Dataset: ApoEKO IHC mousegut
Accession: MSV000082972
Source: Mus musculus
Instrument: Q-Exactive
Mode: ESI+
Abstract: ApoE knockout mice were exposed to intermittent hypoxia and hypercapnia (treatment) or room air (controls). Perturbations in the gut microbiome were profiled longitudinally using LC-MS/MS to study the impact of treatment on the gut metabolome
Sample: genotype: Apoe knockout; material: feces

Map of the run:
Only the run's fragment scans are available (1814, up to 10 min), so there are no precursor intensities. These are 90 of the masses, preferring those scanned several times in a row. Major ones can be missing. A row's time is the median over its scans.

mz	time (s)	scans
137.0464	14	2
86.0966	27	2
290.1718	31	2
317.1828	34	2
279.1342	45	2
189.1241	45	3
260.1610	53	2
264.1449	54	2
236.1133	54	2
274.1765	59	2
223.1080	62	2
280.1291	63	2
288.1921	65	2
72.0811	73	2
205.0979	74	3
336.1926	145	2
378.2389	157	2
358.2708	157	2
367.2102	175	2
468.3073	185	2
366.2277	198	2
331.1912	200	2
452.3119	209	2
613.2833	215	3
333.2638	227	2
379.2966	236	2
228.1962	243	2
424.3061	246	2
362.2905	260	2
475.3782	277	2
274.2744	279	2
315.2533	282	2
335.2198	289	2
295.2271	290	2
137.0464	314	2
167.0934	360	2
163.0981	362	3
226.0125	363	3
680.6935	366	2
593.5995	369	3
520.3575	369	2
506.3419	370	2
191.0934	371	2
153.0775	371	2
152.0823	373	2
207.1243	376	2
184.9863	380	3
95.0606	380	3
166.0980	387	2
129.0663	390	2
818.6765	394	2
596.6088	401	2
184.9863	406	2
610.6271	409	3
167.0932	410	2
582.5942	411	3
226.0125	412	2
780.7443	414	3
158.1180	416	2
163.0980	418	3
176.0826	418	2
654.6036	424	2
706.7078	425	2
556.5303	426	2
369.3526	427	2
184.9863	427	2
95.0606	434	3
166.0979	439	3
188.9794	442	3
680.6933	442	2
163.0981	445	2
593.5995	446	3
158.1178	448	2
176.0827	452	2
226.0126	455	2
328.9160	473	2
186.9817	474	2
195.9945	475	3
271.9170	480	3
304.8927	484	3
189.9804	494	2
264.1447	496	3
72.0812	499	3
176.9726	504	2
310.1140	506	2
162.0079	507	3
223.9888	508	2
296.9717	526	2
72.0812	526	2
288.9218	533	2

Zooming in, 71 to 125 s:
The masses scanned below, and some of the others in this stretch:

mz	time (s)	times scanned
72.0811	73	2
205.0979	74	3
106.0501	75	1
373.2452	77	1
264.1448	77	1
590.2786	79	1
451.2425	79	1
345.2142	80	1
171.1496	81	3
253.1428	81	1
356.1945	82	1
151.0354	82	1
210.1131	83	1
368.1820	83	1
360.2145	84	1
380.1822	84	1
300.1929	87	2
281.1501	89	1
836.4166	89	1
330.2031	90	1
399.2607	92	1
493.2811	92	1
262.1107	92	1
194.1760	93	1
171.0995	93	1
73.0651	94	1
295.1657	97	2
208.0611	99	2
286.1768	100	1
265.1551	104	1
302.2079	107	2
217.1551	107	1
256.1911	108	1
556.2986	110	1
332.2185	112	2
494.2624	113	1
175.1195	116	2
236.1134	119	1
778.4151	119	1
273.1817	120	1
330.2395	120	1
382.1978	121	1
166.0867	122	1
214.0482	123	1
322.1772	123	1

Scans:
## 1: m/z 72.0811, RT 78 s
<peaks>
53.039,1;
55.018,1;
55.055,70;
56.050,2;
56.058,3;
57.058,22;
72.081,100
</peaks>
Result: Ion formula probably C4H10N+.
Assigned peaks:
  m/z 55.055 C4H7+ (loss of NH3)
  m/z 72.081 C4H10N+ (precursor)

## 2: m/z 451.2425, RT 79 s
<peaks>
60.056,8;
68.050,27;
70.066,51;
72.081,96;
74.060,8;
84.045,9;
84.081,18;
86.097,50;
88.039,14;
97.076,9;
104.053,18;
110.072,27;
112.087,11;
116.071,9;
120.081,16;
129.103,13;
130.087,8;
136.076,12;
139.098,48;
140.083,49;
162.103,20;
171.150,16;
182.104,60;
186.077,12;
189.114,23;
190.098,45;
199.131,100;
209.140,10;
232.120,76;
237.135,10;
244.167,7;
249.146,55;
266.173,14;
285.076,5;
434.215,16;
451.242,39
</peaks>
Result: Small ions: 171.150 C9H19N2O+, 162.103 C9H12N3+, 140.083 C6H10N3O+, 139.098 C6H11N4+, 136.076 C8H10NO+, 130.087 C6H12NO2+, 129.103 C6H13N2O+, 120.081 C8H10N+, 116.071 C5H10NO2+, 112.087 C5H10N3+, 110.072 C5H8N3+, 97.076 C5H9N2+, 88.039 C3H6NO2+, 86.097 C5H12N+, 84.081 C5H10N+, 84.045 C4H6NO+, 74.060 C3H8NO+, 72.081 C4H10N+, 70.066 C4H8N+, 68.050 C4H6N+. Commonly read as 120.081 (phenylalanine immonium), 110.072 (histidine immonium), 86.097 (leucine or isoleucine immonium), though other structures fit. Ranked ion formulas (unconfirmed): C19H31N8O5+, score 0.14.

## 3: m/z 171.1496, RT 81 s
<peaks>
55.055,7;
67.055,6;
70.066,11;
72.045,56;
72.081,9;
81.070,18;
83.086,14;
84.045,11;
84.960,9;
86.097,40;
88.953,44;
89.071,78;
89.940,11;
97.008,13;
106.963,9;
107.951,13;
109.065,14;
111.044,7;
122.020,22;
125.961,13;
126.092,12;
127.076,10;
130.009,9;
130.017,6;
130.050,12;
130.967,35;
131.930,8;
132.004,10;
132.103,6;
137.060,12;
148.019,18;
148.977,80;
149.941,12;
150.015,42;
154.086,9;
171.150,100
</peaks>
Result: The ion is C9H19N2O+. Much of the strong signal is not assigned to this ion.

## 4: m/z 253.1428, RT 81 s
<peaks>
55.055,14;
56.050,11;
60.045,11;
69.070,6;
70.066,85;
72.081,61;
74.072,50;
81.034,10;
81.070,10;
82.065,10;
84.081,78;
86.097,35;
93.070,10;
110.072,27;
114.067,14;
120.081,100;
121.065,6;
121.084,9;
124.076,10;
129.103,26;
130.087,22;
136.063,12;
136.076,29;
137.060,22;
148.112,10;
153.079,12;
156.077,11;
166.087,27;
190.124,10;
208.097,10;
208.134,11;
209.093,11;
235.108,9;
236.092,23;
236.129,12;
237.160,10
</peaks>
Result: Small ions: 156.077 C6H10N3O2+, 148.112 C10H14N+, 137.060 C8H9O2+, 136.063 C5H6N5+, 130.087 C6H12NO2+, 129.103 C6H13N2O+, 121.065 C8H9O+, 120.081 C8H10N+, 114.067 C4H8N3O+, 110.072 C5H8N3+, 93.070 C7H9+, 86.097 C5H12N+, 84.081 C5H10N+, 82.065 C5H8N+, 81.070 C6H9+, 81.034 C5H5O+, 74.072 C2H8N3+, 72.081 C4H10N+, 70.066 C4H8N+, 69.070 C5H9+, 60.045 C2H6NO+, 56.050 C3H6N+, 55.055 C4H7+. Commonly read as 120.081 (phenylalanine immonium), 110.072 (histidine immonium), 86.097 (leucine or isoleucine immonium), though other structures fit.

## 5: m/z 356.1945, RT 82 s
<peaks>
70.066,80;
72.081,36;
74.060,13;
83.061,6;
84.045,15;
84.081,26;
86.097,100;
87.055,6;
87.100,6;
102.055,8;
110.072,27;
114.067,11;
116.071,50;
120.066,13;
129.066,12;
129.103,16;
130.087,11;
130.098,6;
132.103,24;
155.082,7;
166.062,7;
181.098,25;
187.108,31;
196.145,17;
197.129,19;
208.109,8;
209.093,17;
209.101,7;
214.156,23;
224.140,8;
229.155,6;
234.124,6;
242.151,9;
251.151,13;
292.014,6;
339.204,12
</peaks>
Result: Small ions: 155.082 C7H11N2O2+, 132.103 C6H14NO2+, 130.098 C5H12N3O+, 130.087 C6H12NO2+, 129.103 C6H13N2O+, 129.066 C5H9N2O2+, 120.066 C4H10NO3+, 116.071 C5H10NO2+, 114.067 C4H8N3O+, 110.072 C5H8N3+, 102.055 C4H8NO2+, 87.055 C3H7N2O+, 86.097 C5H12N+, 84.081 C5H10N+, 84.045 C4H6NO+, 83.061 C4H7N2+, 74.060 C3H8NO+, 72.081 C4H10N+, 70.066 C4H8N+. Commonly read as 110.072 (histidine immonium), 86.097 (leucine or isoleucine immonium), 84.081 (lysine or pipecolate immonium), though other structures fit.

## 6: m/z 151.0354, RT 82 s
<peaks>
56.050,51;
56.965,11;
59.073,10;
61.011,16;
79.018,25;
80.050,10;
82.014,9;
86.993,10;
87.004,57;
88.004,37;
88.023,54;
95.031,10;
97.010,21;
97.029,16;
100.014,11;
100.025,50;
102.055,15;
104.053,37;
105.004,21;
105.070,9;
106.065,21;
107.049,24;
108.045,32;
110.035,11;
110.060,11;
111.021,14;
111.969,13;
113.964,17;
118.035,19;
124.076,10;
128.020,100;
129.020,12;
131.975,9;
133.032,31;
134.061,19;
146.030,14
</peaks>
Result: Small ions: 97.029 C5H5O2+.

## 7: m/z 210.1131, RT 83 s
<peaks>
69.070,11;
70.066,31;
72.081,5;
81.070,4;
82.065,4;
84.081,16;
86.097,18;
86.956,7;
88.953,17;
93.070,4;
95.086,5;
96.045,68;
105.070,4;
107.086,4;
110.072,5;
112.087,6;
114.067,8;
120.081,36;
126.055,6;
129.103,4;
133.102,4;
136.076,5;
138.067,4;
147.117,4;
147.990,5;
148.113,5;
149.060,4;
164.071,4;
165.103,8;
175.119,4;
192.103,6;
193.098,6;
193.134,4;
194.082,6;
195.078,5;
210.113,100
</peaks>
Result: Ion formula probably C11H16NO3+.
Assigned peaks:
  m/z 69.070 C5H9+
  m/z 70.066 C4H8N+
  m/z 72.081 C4H10N+
  m/z 81.070 C6H9+
  m/z 82.065 C5H8N+
  m/z 84.081 C5H10N+
  m/z 86.097 C5H12N+
  m/z 93.070 C7H9+
  m/z 95.086 C7H11+
  m/z 96.045 C5H6NO+
  m/z 105.070 C8H9+
  m/z 107.086 C8H11+
  m/z 120.081 C8H10N+ (loss of C3H6O3)
  m/z 126.055 C6H8NO2+ (loss of C5H8O)
  m/z 133.102 C10H13+ (loss of CH3NO3)
  m/z 136.076 C8H10NO+ (loss of C3H6O2)
  m/z 148.113 C10H14N+ (loss of CH2O3)
  m/z 149.060 C9H9O2+ (loss of C2H7NO)
  m/z 164.071 C9H10NO2+ (loss of C2H6O)
  m/z 192.103 C11H14NO2+ (loss of H2O)
  m/z 194.082 C10H12NO3+ (loss of CH4)
  m/z 210.113 C11H16NO3+ (precursor)

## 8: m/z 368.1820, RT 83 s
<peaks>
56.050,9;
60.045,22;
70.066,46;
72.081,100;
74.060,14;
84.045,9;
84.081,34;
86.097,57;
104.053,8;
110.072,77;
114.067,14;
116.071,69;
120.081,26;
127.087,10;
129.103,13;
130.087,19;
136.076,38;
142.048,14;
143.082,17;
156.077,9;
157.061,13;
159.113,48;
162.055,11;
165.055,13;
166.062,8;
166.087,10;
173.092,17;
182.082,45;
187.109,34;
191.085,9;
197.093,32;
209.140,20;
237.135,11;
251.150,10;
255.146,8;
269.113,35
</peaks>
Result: [M+H]+ of C17H25N3O6; a weak lead is Thr-Thr-Phe, CC(O)C(N)C(=O)NC(C(=O)NC(Cc1ccccc1)C(=O)O)C(C)O or something close to it. A better scan would help confirm this.
Assigned peaks:
  m/z 56.050 C3H6N+
  m/z 60.045 C2H6NO+
  m/z 70.066 C4H8N+
  m/z 72.081 C4H10N+
  m/z 74.060 C3H8NO+
  m/z 84.045 C4H6NO+
  m/z 84.081 C5H10N+
  m/z 86.097 C5H12N+
  m/z 110.072 C5H8N3+
  m/z 114.067 C4H8N3O+
  m/z 116.071 C5H10NO2+
  m/z 120.081 C8H10N+
  m/z 127.087 C6H11N2O+
  m/z 129.103 C6H13N2O+
  m/z 130.087 C6H12NO2+
  m/z 136.076 C8H10NO+
  m/z 143.082 C6H11N2O2+
  m/z 156.077 C6H10N3O2+
  m/z 157.061 C6H9N2O3+
  m/z 159.113 C7H15N2O2+
  m/z 162.055 C9H8NO2+
  m/z 165.055 C9H9O3+
  m/z 166.062 C7H8N3O2+
  m/z 166.087 C9H12NO2+
  m/z 173.092 C7H13N2O3+
  m/z 182.082 C9H12NO3+
  m/z 187.109 C8H15N2O3+
  m/z 191.085 C15H11+
  m/z 197.093 C9H13N2O3+
  m/z 251.150 C11H23O6+

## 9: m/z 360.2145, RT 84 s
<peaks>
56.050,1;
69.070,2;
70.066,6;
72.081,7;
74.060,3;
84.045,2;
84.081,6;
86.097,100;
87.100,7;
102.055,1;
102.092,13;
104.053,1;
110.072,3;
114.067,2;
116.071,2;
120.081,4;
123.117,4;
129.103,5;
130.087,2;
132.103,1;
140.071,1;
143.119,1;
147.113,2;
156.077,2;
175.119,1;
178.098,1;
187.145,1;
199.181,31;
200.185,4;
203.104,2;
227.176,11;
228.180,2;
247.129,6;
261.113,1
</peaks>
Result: Ion C16H30N3O6+, likely [M+H]+ of C16H29N3O6; structure open.
Candidates for C16H29N3O6 [M+H]+, with the chance of each:
  Ile-Ile-Asp, CCC(C)C(N)C(=O)NC(C(=O)NC(CC(=O)O)C(=O)O)C(C)CC: 11%
  Ile-Leu-Asp, CCC(C)C(N)C(=O)NC(CC(C)C)C(=O)NC(CC(=O)O)C(=O)O: 9%
  Leu-Ile-Asp, CCC(C)C(NC(=O)C(N)CC(C)C)C(=O)NC(CC(=O)O)C(=O)O: 8%
  Leu-Leu-Asp, CC(C)CC(N)C(=O)NC(CC(C)C)C(=O)NC(CC(=O)O)C(=O)O: 6%
  something else: 66%
Assigned peaks:
  m/z 70.066 C4H8N+
  m/z 72.081 C4H10N+
  m/z 84.081 C5H10N+
  m/z 86.097 C5H12N+
  m/z 102.092 C5H12NO+
  m/z 129.103 C6H13N2O+
  m/z 199.181 C11H23N2O+
  m/z 227.176 C12H23N2O2+
  m/z 247.129 C10H19N2O5+

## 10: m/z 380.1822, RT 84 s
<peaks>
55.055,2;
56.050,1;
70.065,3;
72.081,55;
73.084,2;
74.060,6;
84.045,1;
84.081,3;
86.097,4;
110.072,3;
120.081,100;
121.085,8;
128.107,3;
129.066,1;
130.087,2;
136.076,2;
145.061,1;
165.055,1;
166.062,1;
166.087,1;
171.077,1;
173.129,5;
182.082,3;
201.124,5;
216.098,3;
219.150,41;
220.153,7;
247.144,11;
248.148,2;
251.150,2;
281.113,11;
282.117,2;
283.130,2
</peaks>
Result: [M+H]+ of C18H25N3O6; a weak lead is Val-Phe-Asp, CC(C)C(N)C(=O)NC(Cc1ccccc1)C(=O)NC(CC(=O)O)C(=O)O or something close to it. Class: Polypeptides.
Assigned peaks:
  m/z 72.081 C4H10N+
  m/z 74.060 C3H8NO+
  m/z 86.097 C5H12N+
  m/z 120.081 C8H10N+
  m/z 173.129 C8H17N2O2+
  m/z 201.124 C9H17N2O3+
  m/z 219.150 C13H19N2O+
  m/z 247.144 C14H19N2O2+
  m/z 281.113 C13H17N2O5+ (loss of C5H9NO)

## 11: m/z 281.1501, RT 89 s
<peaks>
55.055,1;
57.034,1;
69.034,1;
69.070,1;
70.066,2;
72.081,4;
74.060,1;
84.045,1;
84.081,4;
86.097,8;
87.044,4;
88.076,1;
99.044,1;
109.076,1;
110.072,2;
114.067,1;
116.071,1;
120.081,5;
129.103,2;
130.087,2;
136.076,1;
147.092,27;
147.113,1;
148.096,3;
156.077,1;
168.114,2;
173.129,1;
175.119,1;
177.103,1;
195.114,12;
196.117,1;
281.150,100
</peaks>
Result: Ion formula probably C14H21N2O4+.
Assigned peaks:
  m/z 69.034 C4H5O+
  m/z 70.066 C4H8N+
  m/z 72.081 C4H10N+
  m/z 84.081 C5H10N+
  m/z 86.097 C5H12N+
  m/z 87.044 C4H7O2+
  m/z 109.076 C6H9N2+
  m/z 116.071 C5H10NO2+
  m/z 120.081 C8H10N+
  m/z 129.103 C6H13N2O+
  m/z 130.087 C6H12NO2+
  m/z 136.076 C8H10NO+
  m/z 147.092 C9H11N2+
  m/z 147.113 C6H15N2O2+
  m/z 177.103 C10H13N2O+
  m/z 195.114 C10H15N2O2+ (loss of C4H6O2)
  m/z 281.150 C14H21N2O4+ (precursor)

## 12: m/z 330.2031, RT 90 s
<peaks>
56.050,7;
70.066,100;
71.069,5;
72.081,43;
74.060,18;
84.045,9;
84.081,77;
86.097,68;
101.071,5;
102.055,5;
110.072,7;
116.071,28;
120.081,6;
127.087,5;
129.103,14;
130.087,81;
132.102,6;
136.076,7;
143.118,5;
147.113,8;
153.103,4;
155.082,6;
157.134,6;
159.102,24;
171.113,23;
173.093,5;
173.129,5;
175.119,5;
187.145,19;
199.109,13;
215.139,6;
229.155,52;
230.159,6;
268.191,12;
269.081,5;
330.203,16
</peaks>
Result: Ion C15H28N3O5+, likely [M+H]+ of C15H27N3O5; structure open.
Assigned peaks:
  m/z 56.050 C3H6N+
  m/z 70.066 C4H8N+
  m/z 72.081 C4H10N+
  m/z 74.060 C3H8NO+
  m/z 84.045 C4H6NO+
  m/z 84.081 C5H10N+
  m/z 86.097 C5H12N+
  m/z 101.071 C4H9N2O+
  m/z 102.055 C4H8NO2+
  m/z 110.072 C5H8N3+
  m/z 116.071 C5H10NO2+
  m/z 120.081 C8H10N+
  m/z 127.087 C6H11N2O+
  m/z 129.103 C6H13N2O+
  m/z 130.087 C6H12NO2+
  m/z 132.102 C6H14NO2+
  m/z 136.076 C8H10NO+
  m/z 143.118 C7H15N2O+
  m/z 147.113 C6H15N2O2+
  m/z 153.103 C8H13N2O+
  m/z 155.082 C7H11N2O2+
  m/z 157.134 C8H17N2O+
  m/z 159.102 C8H15O3+
  m/z 171.113 C8H15N2O2+
  m/z 173.093 C7H13N2O3+
  m/z 173.129 C8H17N2O2+
  m/z 187.145 C9H19N2O2+
  m/z 199.109 C9H15N2O3+
  m/z 215.139 C10H19N2O3+
  m/z 229.155 C11H21N2O3+
  m/z 330.203 C15H28N3O5+ (precursor)

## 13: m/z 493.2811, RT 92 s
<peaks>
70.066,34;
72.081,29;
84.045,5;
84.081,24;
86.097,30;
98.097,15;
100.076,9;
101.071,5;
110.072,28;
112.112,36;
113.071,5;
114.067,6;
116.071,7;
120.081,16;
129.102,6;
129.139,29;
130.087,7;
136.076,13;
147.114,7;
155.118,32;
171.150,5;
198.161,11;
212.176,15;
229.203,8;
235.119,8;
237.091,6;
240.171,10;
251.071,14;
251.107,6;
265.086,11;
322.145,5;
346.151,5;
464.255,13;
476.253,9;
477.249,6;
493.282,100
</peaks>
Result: [M+H]+ of C28H36N4O4; a weak lead is O=C1CC2NCCCNCCCCN(CCCN1)C(=O)C1c3c(cccc32)OC1c1ccc(O)cc1 or something close to it.
Assigned peaks:
  m/z 70.066 C4H8N+
  m/z 72.081 C4H10N+
  m/z 84.045 C4H6NO+
  m/z 84.081 C5H10N+
  m/z 86.097 C5H12N+
  m/z 98.097 C6H12N+
  m/z 100.076 C5H10NO+
  m/z 101.071 C4H9N2O+
  m/z 110.072 C5H8N3+
  m/z 112.112 C7H14N+
  m/z 113.071 C5H9N2O+
  m/z 114.067 C4H8N3O+
  m/z 116.071 C5H10NO2+
  m/z 120.081 C8H10N+
  m/z 129.102 C6H13N2O+
  m/z 129.139 C7H17N2+
  m/z 130.087 C6H12NO2+
  m/z 136.076 C8H10NO+
  m/z 147.114 C6H15N2O2+
  m/z 155.118 C8H15N2O+
  m/z 171.150 C9H19N2O+
  m/z 198.161 C10H20N3O+
  m/z 212.176 C11H22N3O+
  m/z 229.203 C11H25N4O+
  m/z 237.091 C16H13O2+
  m/z 240.171 C12H22N3O2+
  m/z 251.071 C16H11O3+
  m/z 265.086 C17H13O3+
  m/z 322.145 C20H20NO3+
  m/z 464.255 C27H34N3O4+ (loss of CH3N)
  m/z 493.282 C28H37N4O4+ (precursor)

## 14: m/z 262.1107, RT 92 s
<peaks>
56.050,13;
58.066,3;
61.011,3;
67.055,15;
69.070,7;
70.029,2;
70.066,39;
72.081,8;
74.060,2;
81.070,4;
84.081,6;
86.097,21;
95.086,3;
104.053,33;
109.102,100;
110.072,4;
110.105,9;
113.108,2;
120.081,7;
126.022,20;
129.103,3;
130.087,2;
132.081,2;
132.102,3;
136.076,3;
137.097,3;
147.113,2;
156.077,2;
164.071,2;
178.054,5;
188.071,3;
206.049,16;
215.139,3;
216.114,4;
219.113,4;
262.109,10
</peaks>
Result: Ion formula probably C11H20NO4S+.
Assigned peaks:
  m/z 56.050 C3H6N+
  m/z 67.055 C5H7+
  m/z 69.070 C5H9+
  m/z 70.066 C4H8N+
  m/z 72.081 C4H10N+
  m/z 81.070 C6H9+
  m/z 84.081 C5H10N+
  m/z 86.097 C5H12N+
  m/z 104.053 C4H10NS+
  m/z 109.102 C8H13+
  m/z 120.081 C8H10N+
  m/z 126.022 C2H8NO3S+
  m/z 178.054 C6H12NO3S+ (loss of C5H8O)
  m/z 206.049 C7H12NO4S+ (loss of C4H8)
  m/z 262.109 C11H20NO4S+ (precursor)

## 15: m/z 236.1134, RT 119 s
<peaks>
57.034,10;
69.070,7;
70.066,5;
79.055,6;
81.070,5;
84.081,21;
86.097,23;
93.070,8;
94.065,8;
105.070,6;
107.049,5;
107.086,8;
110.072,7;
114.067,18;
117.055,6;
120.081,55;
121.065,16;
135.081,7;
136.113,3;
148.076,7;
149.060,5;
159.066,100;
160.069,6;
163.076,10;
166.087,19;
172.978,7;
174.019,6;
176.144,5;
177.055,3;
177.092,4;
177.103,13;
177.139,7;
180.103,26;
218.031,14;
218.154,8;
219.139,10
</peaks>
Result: The ion is C9H18NO6+.
Assigned peaks:
  m/z 57.034 C3H5O+
  m/z 69.070 C5H9+
  m/z 79.055 C6H7+
  m/z 81.070 C6H9+
  m/z 93.070 C7H9+
  m/z 105.070 C8H9+
  m/z 107.049 C7H7O+
  m/z 107.086 C8H11+
  m/z 117.055 C5H9O3+
  m/z 121.065 C8H9O+
  m/z 159.066 C7H11O4+ (loss of C2H7NO2)

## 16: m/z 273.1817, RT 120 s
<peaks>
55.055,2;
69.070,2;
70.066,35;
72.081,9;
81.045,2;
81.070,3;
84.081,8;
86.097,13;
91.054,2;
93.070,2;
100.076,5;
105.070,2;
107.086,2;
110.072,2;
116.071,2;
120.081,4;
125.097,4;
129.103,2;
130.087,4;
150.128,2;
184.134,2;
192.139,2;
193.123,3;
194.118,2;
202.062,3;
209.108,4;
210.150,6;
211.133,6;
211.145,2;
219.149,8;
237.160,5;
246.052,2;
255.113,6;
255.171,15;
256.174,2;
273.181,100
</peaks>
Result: Ion formula probably C13H25N2O4+.
Assigned peaks:
  m/z 55.055 C4H7+
  m/z 69.070 C5H9+
  m/z 70.066 C4H8N+
  m/z 72.081 C4H10N+
  m/z 81.045 C4H5N2+
  m/z 81.070 C6H9+
  m/z 84.081 C5H10N+
  m/z 86.097 C5H12N+
  m/z 91.054 C7H7+
  m/z 93.070 C7H9+
  m/z 100.076 C5H10NO+
  m/z 105.070 C8H9+
  m/z 107.086 C8H11+
  m/z 116.071 C5H10NO2+
  m/z 120.081 C8H10N+
  m/z 125.097 C8H13O+
  m/z 129.103 C6H13N2O+
  m/z 130.087 C6H12NO2+
  m/z 150.128 C10H16N+
  m/z 184.134 C10H18NO2+ (loss of C3H7NO2)
  m/z 192.139 C12H18NO+
  m/z 193.123 C12H17O2+
  m/z 194.118 C11H16NO2+
  m/z 210.150 C12H20NO2+ (loss of CH5NO2)
  m/z 211.133 C12H19O3+ (loss of CH6N2O)
  m/z 211.145 C11H19N2O2+ (loss of C2H6O2)
  m/z 219.149 C13H19N2O+ (loss of 3 H2O)
  m/z 237.160 C13H21N2O2+ (loss of 2 H2O)
  m/z 255.171 C13H23N2O3+ (loss of H2O)
  m/z 273.181 C13H25N2O4+ (precursor)

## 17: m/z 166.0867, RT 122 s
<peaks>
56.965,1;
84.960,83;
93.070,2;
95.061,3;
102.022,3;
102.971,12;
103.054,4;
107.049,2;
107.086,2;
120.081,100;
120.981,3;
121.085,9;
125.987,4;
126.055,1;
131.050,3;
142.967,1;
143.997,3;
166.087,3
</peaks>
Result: The ion is C9H12NO2+. May be an in-source fragment.
Assigned peaks:
  m/z 103.054 C8H7+ (loss of CH5NO2)
  m/z 120.081 C8H10N+ (loss of CH2O2)
  m/z 166.087 C9H12NO2+ (precursor)

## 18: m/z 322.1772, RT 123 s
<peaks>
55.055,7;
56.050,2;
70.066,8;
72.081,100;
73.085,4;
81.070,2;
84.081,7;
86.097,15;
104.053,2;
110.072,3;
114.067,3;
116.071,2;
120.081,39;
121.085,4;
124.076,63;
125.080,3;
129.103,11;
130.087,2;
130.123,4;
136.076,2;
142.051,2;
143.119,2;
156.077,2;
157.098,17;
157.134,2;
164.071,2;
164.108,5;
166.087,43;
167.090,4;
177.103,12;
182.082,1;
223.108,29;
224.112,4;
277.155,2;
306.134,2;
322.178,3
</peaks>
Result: Ion C16H24N3O4+, likely [M+H]+ of C16H23N3O4; structure open.
Candidates for C16H23N3O4 [M+H]+, with the chance of each:
  Val-Gly-Phe, CC(C)C(N)C(=O)NCC(=O)NC(Cc1ccccc1)C(=O)O: 48%
  something else: 52%
Assigned peaks:
  m/z 55.055 C4H7+
  m/z 70.066 C4H8N+
  m/z 72.081 C4H10N+
  m/z 84.081 C5H10N+
  m/z 86.097 C5H12N+
  m/z 120.081 C8H10N+
  m/z 124.076 C7H10NO+
  m/z 129.103 C6H13N2O+
  m/z 157.098 C7H13N2O2+
  m/z 164.108 C10H14NO+
  m/z 166.087 C9H12NO2+
  m/z 177.103 C10H13N2O+
  m/z 223.108 C11H15N2O3+ (loss of C5H9NO)
  m/z 322.178 C16H24N3O4+ (precursor)

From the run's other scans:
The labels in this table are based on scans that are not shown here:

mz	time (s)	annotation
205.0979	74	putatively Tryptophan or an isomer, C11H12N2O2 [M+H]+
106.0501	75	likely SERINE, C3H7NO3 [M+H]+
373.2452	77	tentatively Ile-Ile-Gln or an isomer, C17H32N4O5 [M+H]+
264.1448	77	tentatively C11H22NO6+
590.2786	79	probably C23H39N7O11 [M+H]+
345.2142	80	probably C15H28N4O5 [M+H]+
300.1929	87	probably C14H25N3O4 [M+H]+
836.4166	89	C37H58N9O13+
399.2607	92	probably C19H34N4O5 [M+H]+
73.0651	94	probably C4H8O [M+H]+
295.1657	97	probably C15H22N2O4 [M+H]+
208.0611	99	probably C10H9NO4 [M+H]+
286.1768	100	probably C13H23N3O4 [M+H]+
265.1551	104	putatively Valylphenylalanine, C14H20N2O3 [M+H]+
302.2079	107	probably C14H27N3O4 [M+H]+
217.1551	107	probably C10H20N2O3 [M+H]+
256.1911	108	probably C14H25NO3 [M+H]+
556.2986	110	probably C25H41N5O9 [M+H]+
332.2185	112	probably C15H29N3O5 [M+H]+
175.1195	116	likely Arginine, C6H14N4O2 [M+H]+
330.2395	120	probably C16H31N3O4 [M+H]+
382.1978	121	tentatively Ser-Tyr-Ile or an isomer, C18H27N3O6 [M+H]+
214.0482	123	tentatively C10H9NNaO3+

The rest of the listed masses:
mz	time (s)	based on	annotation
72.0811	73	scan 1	tentatively C4H10N+
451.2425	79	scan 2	unlabelled
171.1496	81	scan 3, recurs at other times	probably C9H19N2O+ (the spectrum may be mixed) (perhaps background, or a peak's tail)
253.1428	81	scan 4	unlabelled
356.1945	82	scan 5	unlabelled
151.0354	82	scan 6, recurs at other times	unlabelled (perhaps background, or a peak's tail)
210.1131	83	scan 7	tentatively C11H16NO3+
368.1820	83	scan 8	tentatively Thr-Thr-Phe or an isomer, C17H25N3O6 [M+H]+
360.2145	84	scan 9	probably C16H29N3O6 [M+H]+
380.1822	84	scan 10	tentatively Val-Phe-Asp or an isomer, C18H25N3O6 [M+H]+
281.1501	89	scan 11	tentatively C14H21N2O4+
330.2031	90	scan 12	probably C15H27N3O5 [M+H]+
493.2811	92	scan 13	tentatively O=C1CC2NCCCNCCCCN(CCCN1)C(=O)C1c3c(cccc32)OC1c1ccc(O)cc1 or an isomer, C28H36N4O4 [M+H]+
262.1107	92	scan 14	tentatively C11H20NO4S+
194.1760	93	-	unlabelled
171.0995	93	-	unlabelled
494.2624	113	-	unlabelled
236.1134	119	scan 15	C9H18NO6+
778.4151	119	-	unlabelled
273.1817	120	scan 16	tentatively C13H25N2O4+
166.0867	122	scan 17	C9H12NO2+
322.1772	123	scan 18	probably C16H23N3O4 [M+H]+